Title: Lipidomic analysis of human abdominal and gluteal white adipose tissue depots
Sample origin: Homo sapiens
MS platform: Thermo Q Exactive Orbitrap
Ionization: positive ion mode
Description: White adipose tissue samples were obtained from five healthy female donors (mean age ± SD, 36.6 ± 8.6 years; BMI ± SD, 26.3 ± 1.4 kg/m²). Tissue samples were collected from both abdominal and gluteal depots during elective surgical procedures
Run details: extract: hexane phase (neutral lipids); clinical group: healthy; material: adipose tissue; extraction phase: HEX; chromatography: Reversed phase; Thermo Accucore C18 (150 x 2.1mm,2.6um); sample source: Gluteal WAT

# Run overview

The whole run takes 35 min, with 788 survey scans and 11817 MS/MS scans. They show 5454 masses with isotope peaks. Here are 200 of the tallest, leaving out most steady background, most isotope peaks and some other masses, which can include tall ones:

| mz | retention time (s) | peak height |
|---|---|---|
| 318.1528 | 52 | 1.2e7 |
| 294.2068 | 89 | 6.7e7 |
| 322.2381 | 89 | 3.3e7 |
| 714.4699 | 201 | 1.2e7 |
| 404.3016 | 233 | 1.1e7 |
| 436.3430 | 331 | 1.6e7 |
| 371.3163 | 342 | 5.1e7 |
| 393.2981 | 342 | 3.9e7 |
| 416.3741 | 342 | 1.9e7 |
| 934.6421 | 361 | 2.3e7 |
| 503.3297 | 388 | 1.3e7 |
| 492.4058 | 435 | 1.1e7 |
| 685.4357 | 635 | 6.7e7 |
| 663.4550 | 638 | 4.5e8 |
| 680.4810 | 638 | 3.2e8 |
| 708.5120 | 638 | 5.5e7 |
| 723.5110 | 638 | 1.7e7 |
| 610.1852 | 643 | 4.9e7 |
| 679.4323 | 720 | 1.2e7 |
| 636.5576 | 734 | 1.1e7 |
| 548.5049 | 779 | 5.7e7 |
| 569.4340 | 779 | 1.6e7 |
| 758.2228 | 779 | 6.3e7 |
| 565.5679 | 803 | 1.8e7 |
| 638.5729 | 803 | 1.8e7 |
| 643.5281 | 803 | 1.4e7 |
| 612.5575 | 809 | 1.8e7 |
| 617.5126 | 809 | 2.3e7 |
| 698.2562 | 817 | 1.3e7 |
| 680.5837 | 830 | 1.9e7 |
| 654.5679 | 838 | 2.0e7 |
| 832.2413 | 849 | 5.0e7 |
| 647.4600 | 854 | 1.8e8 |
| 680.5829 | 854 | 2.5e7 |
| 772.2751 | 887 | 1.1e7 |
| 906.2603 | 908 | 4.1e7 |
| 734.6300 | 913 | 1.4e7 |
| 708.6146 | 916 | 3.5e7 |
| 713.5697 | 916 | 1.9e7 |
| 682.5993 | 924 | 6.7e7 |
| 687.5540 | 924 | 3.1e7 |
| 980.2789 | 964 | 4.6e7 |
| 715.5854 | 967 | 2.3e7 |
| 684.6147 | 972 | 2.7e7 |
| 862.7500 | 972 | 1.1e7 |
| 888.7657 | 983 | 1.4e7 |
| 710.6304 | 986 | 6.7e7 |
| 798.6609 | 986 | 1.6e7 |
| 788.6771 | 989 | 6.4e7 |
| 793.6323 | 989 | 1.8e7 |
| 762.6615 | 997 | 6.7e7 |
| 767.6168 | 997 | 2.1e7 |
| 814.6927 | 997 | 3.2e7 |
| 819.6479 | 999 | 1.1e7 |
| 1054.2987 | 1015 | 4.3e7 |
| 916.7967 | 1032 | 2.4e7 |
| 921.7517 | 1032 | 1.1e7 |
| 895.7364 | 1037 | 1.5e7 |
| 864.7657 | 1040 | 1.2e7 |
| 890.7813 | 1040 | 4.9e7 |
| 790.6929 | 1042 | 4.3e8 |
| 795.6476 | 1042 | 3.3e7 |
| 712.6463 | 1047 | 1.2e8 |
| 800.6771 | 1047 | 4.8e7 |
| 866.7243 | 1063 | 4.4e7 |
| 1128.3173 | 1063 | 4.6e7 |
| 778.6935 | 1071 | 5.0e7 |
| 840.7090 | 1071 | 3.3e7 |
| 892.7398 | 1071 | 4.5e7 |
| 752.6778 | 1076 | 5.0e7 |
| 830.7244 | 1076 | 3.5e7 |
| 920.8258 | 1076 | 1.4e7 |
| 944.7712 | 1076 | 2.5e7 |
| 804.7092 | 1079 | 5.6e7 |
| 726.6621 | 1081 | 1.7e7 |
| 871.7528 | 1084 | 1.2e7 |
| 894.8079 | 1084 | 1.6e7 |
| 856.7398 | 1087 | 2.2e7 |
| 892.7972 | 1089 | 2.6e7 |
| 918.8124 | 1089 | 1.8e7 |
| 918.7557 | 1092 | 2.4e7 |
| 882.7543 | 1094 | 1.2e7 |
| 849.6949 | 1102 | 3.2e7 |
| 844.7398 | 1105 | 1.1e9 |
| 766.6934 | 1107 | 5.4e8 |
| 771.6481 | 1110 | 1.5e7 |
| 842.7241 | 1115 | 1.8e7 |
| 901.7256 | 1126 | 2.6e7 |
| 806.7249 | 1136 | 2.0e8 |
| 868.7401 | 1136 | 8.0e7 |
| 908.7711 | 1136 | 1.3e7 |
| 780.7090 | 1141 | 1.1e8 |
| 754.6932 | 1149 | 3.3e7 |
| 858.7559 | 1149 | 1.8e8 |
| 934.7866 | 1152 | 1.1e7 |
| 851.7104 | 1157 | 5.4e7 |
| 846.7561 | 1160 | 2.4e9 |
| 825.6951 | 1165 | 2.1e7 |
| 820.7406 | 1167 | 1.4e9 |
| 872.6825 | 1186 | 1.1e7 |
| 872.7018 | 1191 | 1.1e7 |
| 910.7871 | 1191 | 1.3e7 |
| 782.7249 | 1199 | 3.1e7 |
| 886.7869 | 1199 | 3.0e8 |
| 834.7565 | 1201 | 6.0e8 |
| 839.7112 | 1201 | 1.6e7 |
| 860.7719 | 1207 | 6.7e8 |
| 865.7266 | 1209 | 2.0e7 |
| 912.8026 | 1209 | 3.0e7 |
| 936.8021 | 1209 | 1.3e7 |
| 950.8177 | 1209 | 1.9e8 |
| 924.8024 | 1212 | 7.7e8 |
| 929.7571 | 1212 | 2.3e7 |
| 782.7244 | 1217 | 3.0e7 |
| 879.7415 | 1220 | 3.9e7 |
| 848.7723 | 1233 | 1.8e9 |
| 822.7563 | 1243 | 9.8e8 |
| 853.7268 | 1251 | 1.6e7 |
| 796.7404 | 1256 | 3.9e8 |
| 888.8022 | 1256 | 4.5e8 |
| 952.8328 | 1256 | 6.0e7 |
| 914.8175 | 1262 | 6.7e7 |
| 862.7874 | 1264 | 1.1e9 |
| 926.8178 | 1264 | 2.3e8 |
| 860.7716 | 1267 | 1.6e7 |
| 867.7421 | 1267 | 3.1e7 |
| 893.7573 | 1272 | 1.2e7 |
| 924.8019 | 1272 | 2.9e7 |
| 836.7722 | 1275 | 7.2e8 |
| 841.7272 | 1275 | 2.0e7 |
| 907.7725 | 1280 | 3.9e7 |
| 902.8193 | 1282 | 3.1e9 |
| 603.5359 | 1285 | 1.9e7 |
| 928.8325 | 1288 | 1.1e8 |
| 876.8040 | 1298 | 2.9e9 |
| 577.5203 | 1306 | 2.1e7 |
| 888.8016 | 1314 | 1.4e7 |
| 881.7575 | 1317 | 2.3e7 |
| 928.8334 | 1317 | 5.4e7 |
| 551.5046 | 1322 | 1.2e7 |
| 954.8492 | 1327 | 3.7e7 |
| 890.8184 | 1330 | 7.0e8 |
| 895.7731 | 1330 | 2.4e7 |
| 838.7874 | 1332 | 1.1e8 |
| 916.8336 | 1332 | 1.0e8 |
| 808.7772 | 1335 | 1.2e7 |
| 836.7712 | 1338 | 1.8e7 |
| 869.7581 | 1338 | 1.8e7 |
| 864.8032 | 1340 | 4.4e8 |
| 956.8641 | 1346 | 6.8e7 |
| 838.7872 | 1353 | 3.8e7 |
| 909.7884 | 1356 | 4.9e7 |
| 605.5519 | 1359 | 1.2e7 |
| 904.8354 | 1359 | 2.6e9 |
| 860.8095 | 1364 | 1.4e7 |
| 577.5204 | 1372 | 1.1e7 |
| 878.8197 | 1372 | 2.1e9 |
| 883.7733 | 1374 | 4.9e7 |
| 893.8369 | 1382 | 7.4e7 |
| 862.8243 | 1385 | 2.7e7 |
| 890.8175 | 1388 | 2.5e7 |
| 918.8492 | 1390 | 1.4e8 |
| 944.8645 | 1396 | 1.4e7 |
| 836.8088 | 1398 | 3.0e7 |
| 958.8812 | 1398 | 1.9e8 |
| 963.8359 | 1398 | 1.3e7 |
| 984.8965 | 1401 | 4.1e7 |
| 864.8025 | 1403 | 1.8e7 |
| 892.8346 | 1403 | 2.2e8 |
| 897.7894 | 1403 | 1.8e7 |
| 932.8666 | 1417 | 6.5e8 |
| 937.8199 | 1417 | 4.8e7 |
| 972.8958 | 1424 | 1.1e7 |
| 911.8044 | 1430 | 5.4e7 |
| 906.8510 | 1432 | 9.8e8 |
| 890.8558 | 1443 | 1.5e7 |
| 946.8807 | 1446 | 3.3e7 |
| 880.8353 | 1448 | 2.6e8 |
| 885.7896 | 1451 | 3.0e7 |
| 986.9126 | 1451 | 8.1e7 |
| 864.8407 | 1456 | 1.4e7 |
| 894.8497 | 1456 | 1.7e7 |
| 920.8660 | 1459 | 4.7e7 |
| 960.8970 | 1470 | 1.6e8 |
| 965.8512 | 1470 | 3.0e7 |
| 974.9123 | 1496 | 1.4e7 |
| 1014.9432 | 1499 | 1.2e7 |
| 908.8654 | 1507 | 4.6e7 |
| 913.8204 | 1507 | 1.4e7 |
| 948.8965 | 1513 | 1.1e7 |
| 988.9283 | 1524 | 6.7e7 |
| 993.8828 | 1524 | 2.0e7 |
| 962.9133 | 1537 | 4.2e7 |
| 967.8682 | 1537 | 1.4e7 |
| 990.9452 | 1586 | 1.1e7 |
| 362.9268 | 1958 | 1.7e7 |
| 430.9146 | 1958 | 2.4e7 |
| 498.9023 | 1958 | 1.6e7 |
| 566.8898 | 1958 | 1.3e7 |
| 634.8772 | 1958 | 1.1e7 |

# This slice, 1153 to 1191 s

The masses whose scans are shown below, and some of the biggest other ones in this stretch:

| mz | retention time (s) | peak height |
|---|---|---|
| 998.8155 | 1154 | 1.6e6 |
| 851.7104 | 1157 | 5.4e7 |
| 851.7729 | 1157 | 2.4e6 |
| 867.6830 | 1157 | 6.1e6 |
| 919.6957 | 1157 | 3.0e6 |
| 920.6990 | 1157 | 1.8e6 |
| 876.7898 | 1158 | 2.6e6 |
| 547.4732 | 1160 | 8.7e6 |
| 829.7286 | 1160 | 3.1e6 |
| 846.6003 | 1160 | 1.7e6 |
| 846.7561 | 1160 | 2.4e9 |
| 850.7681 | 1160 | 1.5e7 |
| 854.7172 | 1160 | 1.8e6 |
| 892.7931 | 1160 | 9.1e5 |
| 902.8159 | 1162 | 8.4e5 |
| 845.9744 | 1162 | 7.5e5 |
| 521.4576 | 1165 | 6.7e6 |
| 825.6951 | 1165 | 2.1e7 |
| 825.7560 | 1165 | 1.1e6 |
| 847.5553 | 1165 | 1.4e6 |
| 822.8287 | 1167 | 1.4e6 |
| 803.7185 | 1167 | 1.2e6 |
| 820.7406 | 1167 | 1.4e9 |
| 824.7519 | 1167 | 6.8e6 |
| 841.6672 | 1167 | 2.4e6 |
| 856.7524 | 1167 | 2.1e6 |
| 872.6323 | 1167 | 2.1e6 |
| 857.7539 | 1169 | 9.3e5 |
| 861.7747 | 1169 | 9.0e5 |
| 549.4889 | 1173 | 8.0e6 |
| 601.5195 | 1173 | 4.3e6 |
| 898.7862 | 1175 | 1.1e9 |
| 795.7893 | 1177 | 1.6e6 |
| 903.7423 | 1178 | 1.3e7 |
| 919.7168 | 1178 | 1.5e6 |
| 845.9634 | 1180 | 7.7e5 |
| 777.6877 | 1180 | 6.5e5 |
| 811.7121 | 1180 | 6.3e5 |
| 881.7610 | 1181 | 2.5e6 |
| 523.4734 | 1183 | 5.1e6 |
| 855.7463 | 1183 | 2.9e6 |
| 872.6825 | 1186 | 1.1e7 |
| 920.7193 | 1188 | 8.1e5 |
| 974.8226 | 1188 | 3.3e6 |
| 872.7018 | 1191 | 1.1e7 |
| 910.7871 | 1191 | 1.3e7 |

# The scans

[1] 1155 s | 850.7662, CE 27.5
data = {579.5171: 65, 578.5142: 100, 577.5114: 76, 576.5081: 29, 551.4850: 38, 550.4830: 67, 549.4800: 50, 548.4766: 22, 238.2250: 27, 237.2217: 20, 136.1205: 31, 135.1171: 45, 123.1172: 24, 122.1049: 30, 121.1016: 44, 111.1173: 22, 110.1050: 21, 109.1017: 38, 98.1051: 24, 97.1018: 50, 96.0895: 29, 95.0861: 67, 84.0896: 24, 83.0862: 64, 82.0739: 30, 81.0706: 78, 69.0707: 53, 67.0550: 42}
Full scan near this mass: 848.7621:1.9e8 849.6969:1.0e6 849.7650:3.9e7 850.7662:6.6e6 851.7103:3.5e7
Low-mass fragments fit 111.1173 C8H15+, 109.1017 C8H13+, 97.1018 C7H13+, 95.0861 C7H11+, 83.0862 C6H11+, 81.0706 C6H9+, 69.0707 C5H9+, 67.0550 C5H7+.

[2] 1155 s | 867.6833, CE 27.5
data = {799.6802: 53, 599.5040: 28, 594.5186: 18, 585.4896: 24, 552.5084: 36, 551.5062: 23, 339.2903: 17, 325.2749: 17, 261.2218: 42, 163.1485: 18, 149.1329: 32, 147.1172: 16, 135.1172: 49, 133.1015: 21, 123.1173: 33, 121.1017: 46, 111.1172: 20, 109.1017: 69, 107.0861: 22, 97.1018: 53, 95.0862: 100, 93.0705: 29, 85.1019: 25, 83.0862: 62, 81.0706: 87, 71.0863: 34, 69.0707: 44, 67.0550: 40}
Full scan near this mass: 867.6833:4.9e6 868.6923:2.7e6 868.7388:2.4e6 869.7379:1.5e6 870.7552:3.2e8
Tentative composition C53H96KO6+.
Annotated peaks: 67.0550 C5H7+; 69.0707 C5H9+; 71.0863 C5H11+; 81.0706 C6H9+; 83.0862 C6H11+; 85.1019 C6H13+; 93.0705 C7H9+; 95.0862 C7H11+; 97.1018 C7H13+; 107.0861 C8H11+; 109.1017 C8H13+; 111.1172 C8H15+; 133.1015 C10H13+; 147.1172 C11H15+; 163.1485 C12H19+; 261.2218 C18H29O+; 325.2749 C20H37O3+; 339.2903 C21H39O3+; 551.5062 C35H67O4+; 585.4896 C38H65O4+; 594.5186 C39H71KO+•; 599.5040 C39H67O4+

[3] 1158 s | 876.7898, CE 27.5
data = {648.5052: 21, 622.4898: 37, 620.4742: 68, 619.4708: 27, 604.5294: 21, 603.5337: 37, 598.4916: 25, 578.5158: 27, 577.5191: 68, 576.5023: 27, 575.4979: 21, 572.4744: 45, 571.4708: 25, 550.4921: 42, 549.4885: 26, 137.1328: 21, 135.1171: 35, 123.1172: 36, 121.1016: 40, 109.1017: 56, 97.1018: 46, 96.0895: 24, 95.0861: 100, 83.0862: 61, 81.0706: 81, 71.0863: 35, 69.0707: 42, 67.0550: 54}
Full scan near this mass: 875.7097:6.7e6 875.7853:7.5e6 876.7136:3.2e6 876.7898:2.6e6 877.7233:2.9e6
Tentative composition C55H104NO6+. The selected precursor is its M+2 isotope peak. Confidence 0.82. The spectrum may be mixed.

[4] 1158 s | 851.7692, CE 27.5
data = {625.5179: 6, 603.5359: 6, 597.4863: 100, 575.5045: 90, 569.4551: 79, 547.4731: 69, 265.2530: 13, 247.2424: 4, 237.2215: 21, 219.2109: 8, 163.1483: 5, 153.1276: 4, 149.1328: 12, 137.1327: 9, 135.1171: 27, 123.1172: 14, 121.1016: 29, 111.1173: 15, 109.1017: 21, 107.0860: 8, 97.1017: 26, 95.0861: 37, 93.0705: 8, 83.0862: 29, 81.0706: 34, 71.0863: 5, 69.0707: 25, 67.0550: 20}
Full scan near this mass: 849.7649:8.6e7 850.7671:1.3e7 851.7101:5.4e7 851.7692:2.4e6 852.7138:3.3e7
Low-mass fragments fit 137.1327 C10H17+, 111.1173 C8H15+, 109.1017 C8H13+, 107.0860 C8H11+, 97.1017 C7H13+, 95.0861 C7H11+, 93.0705 C7H9+, 83.0862 C6H11+, 81.0706 C6H9+, 69.0707 C5H9+, 67.0550 C5H7+. The spectrum may be mixed.

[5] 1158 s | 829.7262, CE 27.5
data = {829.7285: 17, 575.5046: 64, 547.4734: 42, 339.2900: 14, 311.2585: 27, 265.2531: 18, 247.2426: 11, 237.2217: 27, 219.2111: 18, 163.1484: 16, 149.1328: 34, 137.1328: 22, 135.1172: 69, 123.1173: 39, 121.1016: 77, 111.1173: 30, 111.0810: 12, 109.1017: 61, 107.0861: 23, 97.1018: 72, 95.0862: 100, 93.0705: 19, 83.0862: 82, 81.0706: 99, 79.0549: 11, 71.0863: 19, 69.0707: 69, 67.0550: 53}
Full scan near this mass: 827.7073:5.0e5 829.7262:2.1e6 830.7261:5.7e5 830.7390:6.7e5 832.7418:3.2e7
Appears at about the same time as scan 2, and together they fit one molecule, C53H96O6, as [M+K]+ there and [M+H]+ here. So this ion is probably C53H97O6+.
Annotated peaks: 67.0550 C5H7+; 69.0707 C5H9+; 71.0863 C5H11+; 79.0549 C6H7+; 81.0706 C6H9+; 83.0862 C6H11+; 93.0705 C7H9+; 95.0862 C7H11+; 97.1018 C7H13+; 107.0861 C8H11+; 109.1017 C8H13+; 111.0810 C7H11O+; 111.1173 C8H15+; 137.1328 C10H17+; 163.1484 C12H19+; 219.2111 C16H27+; 237.2217 C16H29O+; 247.2426 C18H31+; 265.2531 C18H33O+; 311.2585 C19H35O3+; 339.2900 C21H39O3+; 547.4734 C35H63O4+; 575.5046 C37H67O4+; 829.7285 C53H97O6+ precursor

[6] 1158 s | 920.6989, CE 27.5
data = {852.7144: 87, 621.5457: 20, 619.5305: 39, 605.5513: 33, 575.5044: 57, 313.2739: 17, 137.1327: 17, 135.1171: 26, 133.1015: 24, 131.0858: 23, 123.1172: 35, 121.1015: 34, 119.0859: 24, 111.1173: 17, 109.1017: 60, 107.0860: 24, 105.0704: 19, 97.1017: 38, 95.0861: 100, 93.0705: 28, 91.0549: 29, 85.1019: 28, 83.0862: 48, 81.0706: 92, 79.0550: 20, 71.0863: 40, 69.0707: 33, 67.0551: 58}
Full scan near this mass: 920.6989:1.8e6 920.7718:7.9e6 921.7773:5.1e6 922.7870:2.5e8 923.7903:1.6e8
Low-mass fragments fit 137.1327 C10H17+, 133.1015 C10H13+, 131.0858 C10H11+, 119.0859 C9H11+, 111.1173 C8H15+, 109.1017 C8H13+, 107.0860 C8H11+, 105.0704 C8H9+, 97.1017 C7H13+, 95.0861 C7H11+, 93.0705 C7H9+, 91.0549 C7H7+, 85.1019 C6H13+, 83.0862 C6H11+, 81.0706 C6H9+, 79.0550 C6H7+, 71.0863 C5H11+, 69.0707 C5H9+, 67.0551 C5H7+. Possible markers: 91.0549 (benzyl or tropylium). The spectrum may be mixed.

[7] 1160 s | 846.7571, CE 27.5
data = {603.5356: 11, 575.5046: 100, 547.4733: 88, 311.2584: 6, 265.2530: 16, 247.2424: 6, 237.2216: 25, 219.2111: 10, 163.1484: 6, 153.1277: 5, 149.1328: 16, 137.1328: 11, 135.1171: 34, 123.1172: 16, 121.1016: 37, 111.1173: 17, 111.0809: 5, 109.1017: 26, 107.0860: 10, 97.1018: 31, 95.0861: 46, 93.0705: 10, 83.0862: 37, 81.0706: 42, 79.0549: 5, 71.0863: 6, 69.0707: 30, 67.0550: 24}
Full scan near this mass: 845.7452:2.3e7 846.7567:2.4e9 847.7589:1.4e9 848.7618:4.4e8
Appears at about the same time as scan 5, and the two masses fit one molecule, C53H96O6, as [M+H]+ there and [M+NH4]+ here. Lipid: TG 50:3 (C53H96O6, [M+NH4]+). Sum composition; the individual chains are not resolved.
Annotated peaks: 67.0550 C5H7+; 69.0707 C5H9+; 71.0863 C5H11+; 79.0549 C6H7+; 81.0706 C6H9+; 83.0862 C6H11+; 93.0705 C7H9+; 95.0861 C7H11+; 97.1018 C7H13+; 107.0860 C8H11+; 109.1017 C8H13+; 111.0809 C7H11O+; 111.1173 C8H15+; 137.1328 C10H17+; 153.1277 C10H17O+; 163.1484 C12H19+; 219.2111 C16H27+; 237.2216 C16H29O+; 247.2424 C18H31+; 265.2530 C18H33O+; 311.2584 C19H35O3+; 547.4733 C35H63O4+; 575.5046 C37H67O4+; 603.5356 C39H71O4+

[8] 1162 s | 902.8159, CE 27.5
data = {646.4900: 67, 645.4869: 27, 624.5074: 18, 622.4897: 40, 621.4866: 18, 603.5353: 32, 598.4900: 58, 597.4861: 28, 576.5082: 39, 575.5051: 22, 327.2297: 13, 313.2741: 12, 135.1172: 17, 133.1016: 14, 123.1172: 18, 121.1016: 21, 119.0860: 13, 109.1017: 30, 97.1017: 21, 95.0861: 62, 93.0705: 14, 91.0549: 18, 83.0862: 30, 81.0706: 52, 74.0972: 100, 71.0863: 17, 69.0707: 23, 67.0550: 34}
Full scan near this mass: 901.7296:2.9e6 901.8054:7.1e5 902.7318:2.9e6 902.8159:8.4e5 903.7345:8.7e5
Composition C57H108NO6+; not identified further. Confidence 0.98. Class: Glycerolipids. This scan alone may not settle the call. The spectrum may be mixed.
Annotated peaks: 67.0550 C5H7+; 69.0707 C5H9+; 71.0863 C5H11+; 81.0706 C6H9+; 83.0862 C6H11+; 91.0549 C7H7+; 93.0705 C7H9+; 95.0861 C7H11+; 97.1017 C7H13+; 109.1017 C8H13+; 119.0860 C9H11+; 133.1016 C10H13+; 313.2741 C19H37O3+; 575.5051 C37H67O4+; 603.5353 C39H71O4+

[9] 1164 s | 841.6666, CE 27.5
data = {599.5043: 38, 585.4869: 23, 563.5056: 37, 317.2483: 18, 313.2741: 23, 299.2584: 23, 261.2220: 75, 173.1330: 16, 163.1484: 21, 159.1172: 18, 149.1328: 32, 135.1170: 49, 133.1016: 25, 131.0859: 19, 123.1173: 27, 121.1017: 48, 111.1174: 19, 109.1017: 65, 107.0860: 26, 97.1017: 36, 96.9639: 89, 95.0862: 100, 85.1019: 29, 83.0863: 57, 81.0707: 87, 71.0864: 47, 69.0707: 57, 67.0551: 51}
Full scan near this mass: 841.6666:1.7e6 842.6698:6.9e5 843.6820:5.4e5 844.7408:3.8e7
Tentative composition C51H94KO6+.
Annotated peaks: 67.0551 C5H7+; 69.0707 C5H9+; 71.0864 C5H11+; 81.0707 C6H9+; 83.0863 C6H11+; 85.1019 C6H13+; 95.0862 C7H11+; 97.1017 C7H13+; 107.0860 C8H11+; 109.1017 C8H13+; 111.1174 C8H15+; 131.0859 C10H11+; 133.1016 C10H13+; 159.1172 C12H15+; 163.1484 C12H19+; 173.1330 C13H17+; 261.2220 C18H29O+; 299.2584 C18H35O3+; 313.2741 C19H37O3+; 317.2483 C21H33O2+; 563.5056 C36H67O4+; 599.5043 C39H67O4+

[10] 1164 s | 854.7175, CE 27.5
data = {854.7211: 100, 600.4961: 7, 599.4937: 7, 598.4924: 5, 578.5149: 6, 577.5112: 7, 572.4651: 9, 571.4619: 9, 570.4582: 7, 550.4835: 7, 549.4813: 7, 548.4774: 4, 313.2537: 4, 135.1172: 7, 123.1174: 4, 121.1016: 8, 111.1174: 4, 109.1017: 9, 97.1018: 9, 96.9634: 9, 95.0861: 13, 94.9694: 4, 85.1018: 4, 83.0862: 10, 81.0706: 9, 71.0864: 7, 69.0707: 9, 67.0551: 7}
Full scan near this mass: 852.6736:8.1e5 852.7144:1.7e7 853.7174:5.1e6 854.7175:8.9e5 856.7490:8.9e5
Low-mass fragments fit 111.1174 C8H15+, 109.1017 C8H13+, 97.1018 C7H13+, 95.0861 C7H11+, 85.1018 C6H13+, 83.0862 C6H11+, 81.0706 C6H9+, 71.0864 C5H11+, 69.0707 C5H9+, 67.0551 C5H7+.

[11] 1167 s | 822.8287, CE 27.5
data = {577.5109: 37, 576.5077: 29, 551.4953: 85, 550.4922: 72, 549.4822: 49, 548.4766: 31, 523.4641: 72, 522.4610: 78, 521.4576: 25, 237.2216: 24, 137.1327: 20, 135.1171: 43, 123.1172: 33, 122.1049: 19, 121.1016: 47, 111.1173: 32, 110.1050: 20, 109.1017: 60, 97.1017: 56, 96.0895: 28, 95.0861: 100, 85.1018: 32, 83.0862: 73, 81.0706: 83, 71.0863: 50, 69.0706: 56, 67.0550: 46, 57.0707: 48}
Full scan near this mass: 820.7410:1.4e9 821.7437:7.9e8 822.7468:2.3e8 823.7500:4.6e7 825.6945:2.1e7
Low-mass fragments fit 137.1327 C10H17+, 111.1173 C8H15+, 109.1017 C8H13+, 97.1017 C7H13+, 95.0861 C7H11+, 85.1018 C6H13+, 83.0862 C6H11+, 81.0706 C6H9+, 71.0863 C5H11+, 69.0706 C5H9+, 67.0550 C5H7+, 57.0707 C4H9+. The spectrum may be mixed.

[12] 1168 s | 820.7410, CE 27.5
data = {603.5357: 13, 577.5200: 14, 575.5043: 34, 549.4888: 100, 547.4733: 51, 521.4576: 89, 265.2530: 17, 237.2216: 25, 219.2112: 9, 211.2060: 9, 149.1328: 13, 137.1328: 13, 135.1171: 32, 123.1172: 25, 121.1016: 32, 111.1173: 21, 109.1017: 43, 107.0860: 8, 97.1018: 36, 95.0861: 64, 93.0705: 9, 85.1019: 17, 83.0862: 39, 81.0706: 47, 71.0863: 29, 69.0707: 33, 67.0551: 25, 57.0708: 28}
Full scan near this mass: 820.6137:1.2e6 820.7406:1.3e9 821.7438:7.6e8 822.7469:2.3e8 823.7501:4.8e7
Appears at about the same time as scan 9, and the two masses fit one molecule, C51H94O6, as [M+K]+ there and [M+NH4]+ here. Lipid: TG 48:2 (C51H94O6, [M+NH4]+). Sum composition; the individual chains are not resolved.
Annotated peaks: 57.0708 C4H9+; 67.0551 C5H7+; 69.0707 C5H9+; 71.0863 C5H11+; 81.0706 C6H9+; 83.0862 C6H11+; 85.1019 C6H13+; 93.0705 C7H9+; 95.0861 C7H11+; 97.1018 C7H13+; 107.0860 C8H11+; 109.1017 C8H13+; 111.1173 C8H15+; 137.1328 C10H17+; 211.2060 C14H27O+; 219.2112 C16H27+; 237.2216 C16H29O+; 265.2530 C18H33O+; 521.4576 C33H61O4+; 547.4733 C35H63O4+; 549.4888 C35H65O4+; 575.5043 C37H67O4+; 577.5200 C37H69O4+; 603.5357 C39H71O4+

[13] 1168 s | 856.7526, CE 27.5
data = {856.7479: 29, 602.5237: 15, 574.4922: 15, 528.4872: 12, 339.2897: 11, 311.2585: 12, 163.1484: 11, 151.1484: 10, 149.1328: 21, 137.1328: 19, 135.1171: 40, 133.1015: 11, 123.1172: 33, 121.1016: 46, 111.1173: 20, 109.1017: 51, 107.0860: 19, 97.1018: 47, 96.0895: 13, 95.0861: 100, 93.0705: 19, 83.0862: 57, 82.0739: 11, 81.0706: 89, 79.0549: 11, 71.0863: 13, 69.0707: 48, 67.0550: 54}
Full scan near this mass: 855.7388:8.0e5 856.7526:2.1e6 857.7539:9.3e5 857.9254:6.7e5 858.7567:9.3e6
Tentative composition C55H99O6+.

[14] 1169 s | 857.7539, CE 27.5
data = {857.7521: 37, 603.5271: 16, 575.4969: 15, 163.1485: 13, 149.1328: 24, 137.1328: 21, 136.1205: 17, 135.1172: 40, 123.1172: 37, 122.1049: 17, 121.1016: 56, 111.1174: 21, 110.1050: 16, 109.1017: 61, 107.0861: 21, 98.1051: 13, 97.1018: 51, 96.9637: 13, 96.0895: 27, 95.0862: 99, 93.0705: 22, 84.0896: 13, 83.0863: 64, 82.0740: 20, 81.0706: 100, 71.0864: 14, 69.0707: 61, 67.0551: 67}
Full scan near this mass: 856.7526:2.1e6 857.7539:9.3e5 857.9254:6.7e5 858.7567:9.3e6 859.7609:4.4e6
Tentative composition C55H99O6+.

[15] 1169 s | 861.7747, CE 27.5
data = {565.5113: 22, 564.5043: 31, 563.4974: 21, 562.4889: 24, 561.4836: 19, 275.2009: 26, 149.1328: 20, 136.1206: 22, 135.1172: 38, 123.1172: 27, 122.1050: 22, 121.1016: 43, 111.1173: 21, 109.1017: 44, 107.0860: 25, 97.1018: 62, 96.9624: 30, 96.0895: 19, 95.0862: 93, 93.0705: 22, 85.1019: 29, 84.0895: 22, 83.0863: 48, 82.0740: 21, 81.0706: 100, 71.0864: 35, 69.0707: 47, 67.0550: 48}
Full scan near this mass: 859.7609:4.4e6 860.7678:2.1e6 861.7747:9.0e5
Low-mass fragments fit 111.1173 C8H15+, 109.1017 C8H13+, 107.0860 C8H11+, 97.1018 C7H13+, 95.0862 C7H11+, 93.0705 C7H9+, 85.1019 C6H13+, 83.0863 C6H11+, 81.0706 C6H9+, 71.0864 C5H11+, 69.0707 C5H9+, 67.0550 C5H7+.

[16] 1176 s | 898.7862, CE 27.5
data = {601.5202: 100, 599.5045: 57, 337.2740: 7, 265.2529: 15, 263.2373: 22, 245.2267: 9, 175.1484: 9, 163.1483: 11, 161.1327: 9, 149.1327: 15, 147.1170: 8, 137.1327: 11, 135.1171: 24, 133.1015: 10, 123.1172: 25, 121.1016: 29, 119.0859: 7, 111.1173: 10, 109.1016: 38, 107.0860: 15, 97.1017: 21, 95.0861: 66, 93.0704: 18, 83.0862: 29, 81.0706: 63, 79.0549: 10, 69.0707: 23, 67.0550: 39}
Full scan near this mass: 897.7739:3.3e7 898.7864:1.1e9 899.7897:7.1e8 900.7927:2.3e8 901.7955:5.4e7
Lipid: TG 54:5 (C57H100O6, [M+NH4]+).
Annotated peaks: 67.0550 C5H7+; 69.0707 C5H9+; 79.0549 C6H7+; 81.0706 C6H9+; 83.0862 C6H11+; 93.0704 C7H9+; 95.0861 C7H11+; 97.1017 C7H13+; 107.0860 C8H11+; 109.1016 C8H13+; 111.1173 C8H15+; 119.0859 C9H11+; 133.1015 C10H13+; 137.1327 C10H17+; 147.1170 C11H15+; 161.1327 C12H17+; 163.1483 C12H19+; 175.1484 C13H19+; 245.2267 C18H29+; 263.2373 C18H31O+; 265.2529 C18H33O+; 599.5045 C39H67O4+; 601.5202 C39H69O4+

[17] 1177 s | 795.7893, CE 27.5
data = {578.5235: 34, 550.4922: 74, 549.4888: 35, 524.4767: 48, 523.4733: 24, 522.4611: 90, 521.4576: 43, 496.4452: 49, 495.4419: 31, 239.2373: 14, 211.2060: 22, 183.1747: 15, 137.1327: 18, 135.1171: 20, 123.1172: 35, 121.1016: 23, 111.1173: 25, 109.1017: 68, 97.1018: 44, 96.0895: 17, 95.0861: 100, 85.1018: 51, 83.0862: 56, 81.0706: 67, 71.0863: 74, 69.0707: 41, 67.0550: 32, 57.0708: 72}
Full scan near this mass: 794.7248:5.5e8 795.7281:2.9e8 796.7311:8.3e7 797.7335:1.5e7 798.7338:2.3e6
Low-mass fragments fit 137.1327 C10H17+, 111.1173 C8H15+, 109.1017 C8H13+, 97.1018 C7H13+, 95.0861 C7H11+, 85.1018 C6H13+, 83.0862 C6H11+, 81.0706 C6H9+, 71.0863 C5H11+, 69.0707 C5H9+, 67.0550 C5H7+, 57.0708 C4H9+. The spectrum may be mixed.

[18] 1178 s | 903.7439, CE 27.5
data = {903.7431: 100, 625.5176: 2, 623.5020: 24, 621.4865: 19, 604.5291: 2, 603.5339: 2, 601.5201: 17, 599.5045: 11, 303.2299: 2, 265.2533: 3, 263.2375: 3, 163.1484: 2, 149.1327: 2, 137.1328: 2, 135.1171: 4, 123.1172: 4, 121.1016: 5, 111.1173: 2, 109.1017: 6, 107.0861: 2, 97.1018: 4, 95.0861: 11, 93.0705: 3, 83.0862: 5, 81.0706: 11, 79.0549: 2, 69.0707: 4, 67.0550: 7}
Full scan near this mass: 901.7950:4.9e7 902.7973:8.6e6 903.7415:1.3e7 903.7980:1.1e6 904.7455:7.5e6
Elutes with scan 16, and together they fit one molecule, C57H100O6, as [M+NH4]+ there and [M+Na]+ here. So this ion is probably C57H100NaO6+.
Annotated peaks: 67.0550 C5H7+; 69.0707 C5H9+; 79.0549 C6H7+; 81.0706 C6H9+; 83.0862 C6H11+; 93.0705 C7H9+; 95.0861 C7H11+; 97.1018 C7H13+; 107.0861 C8H11+; 109.1017 C8H13+; 111.1173 C8H15+; 137.1328 C10H17+; 163.1484 C12H19+; 263.2375 C18H31O+; 265.2533 C18H33O+; 303.2299 C18H32NaO2+; 603.5339 C37H72NaO4+; 621.4865 C39H66NaO4+; 623.5020 C39H68NaO4+; 625.5176 C39H70NaO4+; 903.7431 C57H100NaO6+ precursor

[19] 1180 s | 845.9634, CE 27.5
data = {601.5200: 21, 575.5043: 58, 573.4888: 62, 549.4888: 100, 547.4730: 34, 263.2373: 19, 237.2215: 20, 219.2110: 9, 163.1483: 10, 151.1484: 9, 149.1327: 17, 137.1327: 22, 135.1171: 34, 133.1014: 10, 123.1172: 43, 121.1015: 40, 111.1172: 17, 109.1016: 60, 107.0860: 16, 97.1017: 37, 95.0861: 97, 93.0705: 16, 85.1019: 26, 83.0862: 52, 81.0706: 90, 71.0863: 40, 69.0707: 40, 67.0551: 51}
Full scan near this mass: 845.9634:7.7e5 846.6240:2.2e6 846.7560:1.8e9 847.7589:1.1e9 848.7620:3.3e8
Low-mass fragments fit 163.1483 C12H19+, 151.1484 C11H19+, 137.1327 C10H17+, 133.1014 C10H13+, 111.1172 C8H15+, 109.1016 C8H13+, 107.0860 C8H11+, 97.1017 C7H13+, 95.0861 C7H11+, 93.0705 C7H9+, 85.1019 C6H13+, 83.0862 C6H11+, 81.0706 C6H9+, 71.0863 C5H11+, 69.0707 C5H9+, 67.0551 C5H7+. The spectrum may be mixed.

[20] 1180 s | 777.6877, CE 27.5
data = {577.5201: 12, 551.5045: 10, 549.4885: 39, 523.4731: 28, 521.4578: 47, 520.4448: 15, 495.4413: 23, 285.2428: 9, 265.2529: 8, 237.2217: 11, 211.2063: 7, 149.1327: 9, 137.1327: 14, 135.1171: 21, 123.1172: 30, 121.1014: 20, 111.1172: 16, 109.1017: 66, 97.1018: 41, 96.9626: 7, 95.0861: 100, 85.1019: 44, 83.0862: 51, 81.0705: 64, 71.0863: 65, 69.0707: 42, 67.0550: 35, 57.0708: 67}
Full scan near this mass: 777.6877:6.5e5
Low-mass fragments fit 137.1327 C10H17+, 111.1172 C8H15+, 109.1017 C8H13+, 97.1018 C7H13+, 95.0861 C7H11+, 85.1019 C6H13+, 83.0862 C6H11+, 81.0705 C6H9+, 71.0863 C5H11+, 69.0707 C5H9+, 67.0550 C5H7+, 57.0708 C4H9+.

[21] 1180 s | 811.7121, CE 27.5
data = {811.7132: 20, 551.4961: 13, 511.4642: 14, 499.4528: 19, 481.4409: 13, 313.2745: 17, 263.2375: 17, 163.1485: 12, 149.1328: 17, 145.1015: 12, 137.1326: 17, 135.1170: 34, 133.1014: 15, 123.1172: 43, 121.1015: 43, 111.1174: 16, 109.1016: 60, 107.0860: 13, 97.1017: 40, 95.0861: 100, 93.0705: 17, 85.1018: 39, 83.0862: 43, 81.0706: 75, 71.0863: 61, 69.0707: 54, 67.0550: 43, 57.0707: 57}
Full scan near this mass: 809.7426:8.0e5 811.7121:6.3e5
Low-mass fragments fit 163.1485 C12H19+, 145.1015 C11H13+, 137.1326 C10H17+, 133.1014 C10H13+, 111.1174 C8H15+, 109.1016 C8H13+, 107.0860 C8H11+, 97.1017 C7H13+, 95.0861 C7H11+, 93.0705 C7H9+, 85.1018 C6H13+, 83.0862 C6H11+, 81.0706 C6H9+, 71.0863 C5H11+, 69.0707 C5H9+, 67.0550 C5H7+, 57.0707 C4H9+.

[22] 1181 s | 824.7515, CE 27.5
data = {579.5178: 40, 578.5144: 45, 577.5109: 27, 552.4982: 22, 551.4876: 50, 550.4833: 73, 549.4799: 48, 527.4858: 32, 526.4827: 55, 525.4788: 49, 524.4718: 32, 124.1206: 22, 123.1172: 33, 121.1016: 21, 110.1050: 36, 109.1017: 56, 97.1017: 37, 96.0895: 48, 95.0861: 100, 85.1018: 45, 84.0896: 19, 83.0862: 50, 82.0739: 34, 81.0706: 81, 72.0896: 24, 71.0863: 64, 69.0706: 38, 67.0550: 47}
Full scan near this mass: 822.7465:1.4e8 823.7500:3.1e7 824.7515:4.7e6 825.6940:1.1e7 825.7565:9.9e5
Low-mass fragments fit 109.1017 C8H13+, 97.1017 C7H13+, 95.0861 C7H11+, 85.1018 C6H13+, 83.0862 C6H11+, 81.0706 C6H9+, 71.0863 C5H11+, 69.0706 C5H9+, 67.0550 C5H7+.

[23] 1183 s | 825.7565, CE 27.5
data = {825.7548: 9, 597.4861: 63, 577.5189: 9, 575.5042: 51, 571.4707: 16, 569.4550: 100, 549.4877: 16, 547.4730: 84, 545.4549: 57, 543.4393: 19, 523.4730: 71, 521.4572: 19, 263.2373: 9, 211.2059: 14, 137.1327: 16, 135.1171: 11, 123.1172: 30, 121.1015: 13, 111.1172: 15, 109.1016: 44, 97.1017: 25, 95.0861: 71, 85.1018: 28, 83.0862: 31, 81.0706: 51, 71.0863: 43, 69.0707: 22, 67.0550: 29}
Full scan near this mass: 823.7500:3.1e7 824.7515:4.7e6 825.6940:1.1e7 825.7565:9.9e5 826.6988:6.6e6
Low-mass fragments fit 137.1327 C10H17+, 111.1172 C8H15+, 109.1016 C8H13+, 97.1017 C7H13+, 95.0861 C7H11+, 85.1018 C6H13+, 83.0862 C6H11+, 81.0706 C6H9+, 71.0863 C5H11+, 69.0707 C5H9+, 67.0550 C5H7+. The spectrum may be mixed.

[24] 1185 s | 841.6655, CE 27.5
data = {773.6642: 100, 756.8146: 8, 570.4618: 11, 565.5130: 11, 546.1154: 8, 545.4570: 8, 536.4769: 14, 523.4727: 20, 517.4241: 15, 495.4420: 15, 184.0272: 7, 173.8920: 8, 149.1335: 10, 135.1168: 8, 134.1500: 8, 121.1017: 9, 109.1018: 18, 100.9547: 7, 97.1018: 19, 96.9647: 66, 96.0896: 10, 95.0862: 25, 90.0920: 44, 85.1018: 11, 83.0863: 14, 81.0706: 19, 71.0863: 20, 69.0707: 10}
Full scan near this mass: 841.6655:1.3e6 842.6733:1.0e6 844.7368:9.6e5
This mass peaks at the same time as that of scan 12, and together they fit one molecule, C51H94O6, as [M+NH4]+ there and [M+K]+ here. From this scan alone: Low-mass fragments fit 109.1018 C8H13+, 97.1018 C7H13+, 95.0862 C7H11+, 90.0920 C4H12NO+, 85.1018 C6H13+, 83.0863 C6H11+, 81.0706 C6H9+, 71.0863 C5H11+, 69.0707 C5H9+.

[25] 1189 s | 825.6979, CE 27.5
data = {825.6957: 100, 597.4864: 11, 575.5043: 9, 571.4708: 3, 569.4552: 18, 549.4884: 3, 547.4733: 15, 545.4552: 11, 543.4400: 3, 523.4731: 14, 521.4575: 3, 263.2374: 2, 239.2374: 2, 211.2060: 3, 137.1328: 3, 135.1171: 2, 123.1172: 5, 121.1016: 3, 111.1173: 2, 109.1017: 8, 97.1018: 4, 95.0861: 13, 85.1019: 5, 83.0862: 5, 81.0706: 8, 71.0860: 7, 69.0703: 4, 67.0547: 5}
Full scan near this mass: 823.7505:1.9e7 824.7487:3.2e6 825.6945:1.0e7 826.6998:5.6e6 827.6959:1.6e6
This mass peaks at the same time as that of scan 12, and the two masses fit one molecule, C51H94O6, as [M+NH4]+ there and [M+Na]+ here. That would make the ion C51H94NaO6+.
Annotated peaks: 67.0547 C5H7+; 69.0703 C5H9+; 71.0860 C5H11+; 81.0706 C6H9+; 83.0862 C6H11+; 85.1019 C6H13+; 95.0861 C7H11+; 97.1018 C7H13+; 109.1017 C8H13+; 111.1173 C8H15+; 137.1328 C10H17+; 211.2060 C14H27O+; 239.2374 C16H31O+; 263.2374 C18H31O+; 543.4400 C33H60NaO4+; 545.4552 C33H62NaO4+; 569.4552 C35H62NaO4+; 571.4708 C35H64NaO4+; 597.4864 C37H66NaO4+; 825.6957 C51H94NaO6+ precursor

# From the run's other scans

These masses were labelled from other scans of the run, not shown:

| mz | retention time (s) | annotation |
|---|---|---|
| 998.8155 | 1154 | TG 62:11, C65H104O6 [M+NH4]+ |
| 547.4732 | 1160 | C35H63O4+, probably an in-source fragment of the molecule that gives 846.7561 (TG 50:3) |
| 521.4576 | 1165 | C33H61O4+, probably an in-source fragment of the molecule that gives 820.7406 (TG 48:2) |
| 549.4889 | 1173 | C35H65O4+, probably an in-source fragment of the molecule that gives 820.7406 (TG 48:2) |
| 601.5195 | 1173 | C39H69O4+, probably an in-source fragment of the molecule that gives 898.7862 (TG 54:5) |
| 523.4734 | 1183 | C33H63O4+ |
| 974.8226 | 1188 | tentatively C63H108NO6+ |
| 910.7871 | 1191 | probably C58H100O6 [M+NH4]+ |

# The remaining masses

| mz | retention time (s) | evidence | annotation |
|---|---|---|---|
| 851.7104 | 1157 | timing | probably [M+Na]+ of the molecule that gives 846.7561 (TG 50:3) |
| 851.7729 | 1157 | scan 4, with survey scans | probably an isotope peak of 846.7561 |
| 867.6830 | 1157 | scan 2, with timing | probably [M+K]+ of the molecule that gives 846.7561 (TG 50:3) |
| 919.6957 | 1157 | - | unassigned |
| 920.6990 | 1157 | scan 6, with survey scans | probably an isotope peak of 919.6957 |
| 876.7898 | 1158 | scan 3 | perhaps an isotope peak of C55H104NO6+ |
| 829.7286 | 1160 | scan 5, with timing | probably [M+H]+ of the molecule that gives 846.7561 (TG 50:3) |
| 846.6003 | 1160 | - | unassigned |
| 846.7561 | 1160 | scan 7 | TG 50:3, C53H96O6 [M+NH4]+ |
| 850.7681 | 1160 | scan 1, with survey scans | probably an isotope peak of 846.7561 |
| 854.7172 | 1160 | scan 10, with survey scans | probably an isotope peak of 851.7104 |
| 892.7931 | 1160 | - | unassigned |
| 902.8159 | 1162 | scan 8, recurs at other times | probably C57H108NO6+ (the spectrum may be mixed) (perhaps background, or a peak's tail) |
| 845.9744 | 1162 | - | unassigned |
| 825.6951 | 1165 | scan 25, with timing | probably [M+Na]+ of the molecule that gives 820.7406 (TG 48:2) |
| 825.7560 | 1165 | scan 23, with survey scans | probably an isotope peak of 820.7406 |
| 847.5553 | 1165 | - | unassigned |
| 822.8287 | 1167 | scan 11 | unassigned |
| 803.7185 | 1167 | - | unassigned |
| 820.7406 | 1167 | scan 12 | TG 48:2, C51H94O6 [M+NH4]+ |
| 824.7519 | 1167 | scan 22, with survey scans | probably an isotope peak of 820.7406 |
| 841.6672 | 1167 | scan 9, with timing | probably [M+K]+ of the molecule that gives 820.7406 (TG 48:2) |
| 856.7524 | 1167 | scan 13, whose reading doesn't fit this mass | unassigned |
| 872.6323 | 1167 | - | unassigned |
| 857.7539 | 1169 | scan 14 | perhaps an isotope peak of C55H99O6+ |
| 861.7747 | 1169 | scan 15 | unassigned |
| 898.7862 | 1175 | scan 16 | TG 54:5, C57H100O6 [M+NH4]+ |
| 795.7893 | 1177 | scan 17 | unassigned |
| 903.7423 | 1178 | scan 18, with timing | probably [M+Na]+ of the molecule that gives 898.7862 (TG 54:5) |
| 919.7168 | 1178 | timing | probably [M+K]+ of the molecule that gives 898.7862 (TG 54:5) |
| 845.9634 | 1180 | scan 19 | unassigned |
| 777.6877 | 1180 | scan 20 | unassigned |
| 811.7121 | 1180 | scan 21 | unassigned |
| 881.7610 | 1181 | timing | probably [M+H]+ of the molecule that gives 898.7862 (TG 54:5) |
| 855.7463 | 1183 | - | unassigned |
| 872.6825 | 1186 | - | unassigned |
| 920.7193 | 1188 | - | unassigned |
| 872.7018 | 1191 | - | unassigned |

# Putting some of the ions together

- At 1160 s, 5 masses probably come from one molecule, TG 50:3 (C53H96O6): 846.7561 [M+NH4]+, 829.7286 [M+H]+, 851.7104 [M+Na]+, 867.6830 [M+K]+ and 547.4732 fragment.
- At 1167 s, 5 masses probably come from one molecule, TG 48:2 (C51H94O6): 820.7406 [M+NH4]+, 825.6951 [M+Na]+, 841.6672 [M+K]+, 521.4576 fragment and 549.4889 fragment.
- At 1175 s, 5 masses probably come from one molecule, TG 54:5 (C57H100O6): 898.7862 [M+NH4]+, 881.7610 [M+H]+, 903.7423 [M+Na]+, 919.7168 [M+K]+ and 601.5195 fragment.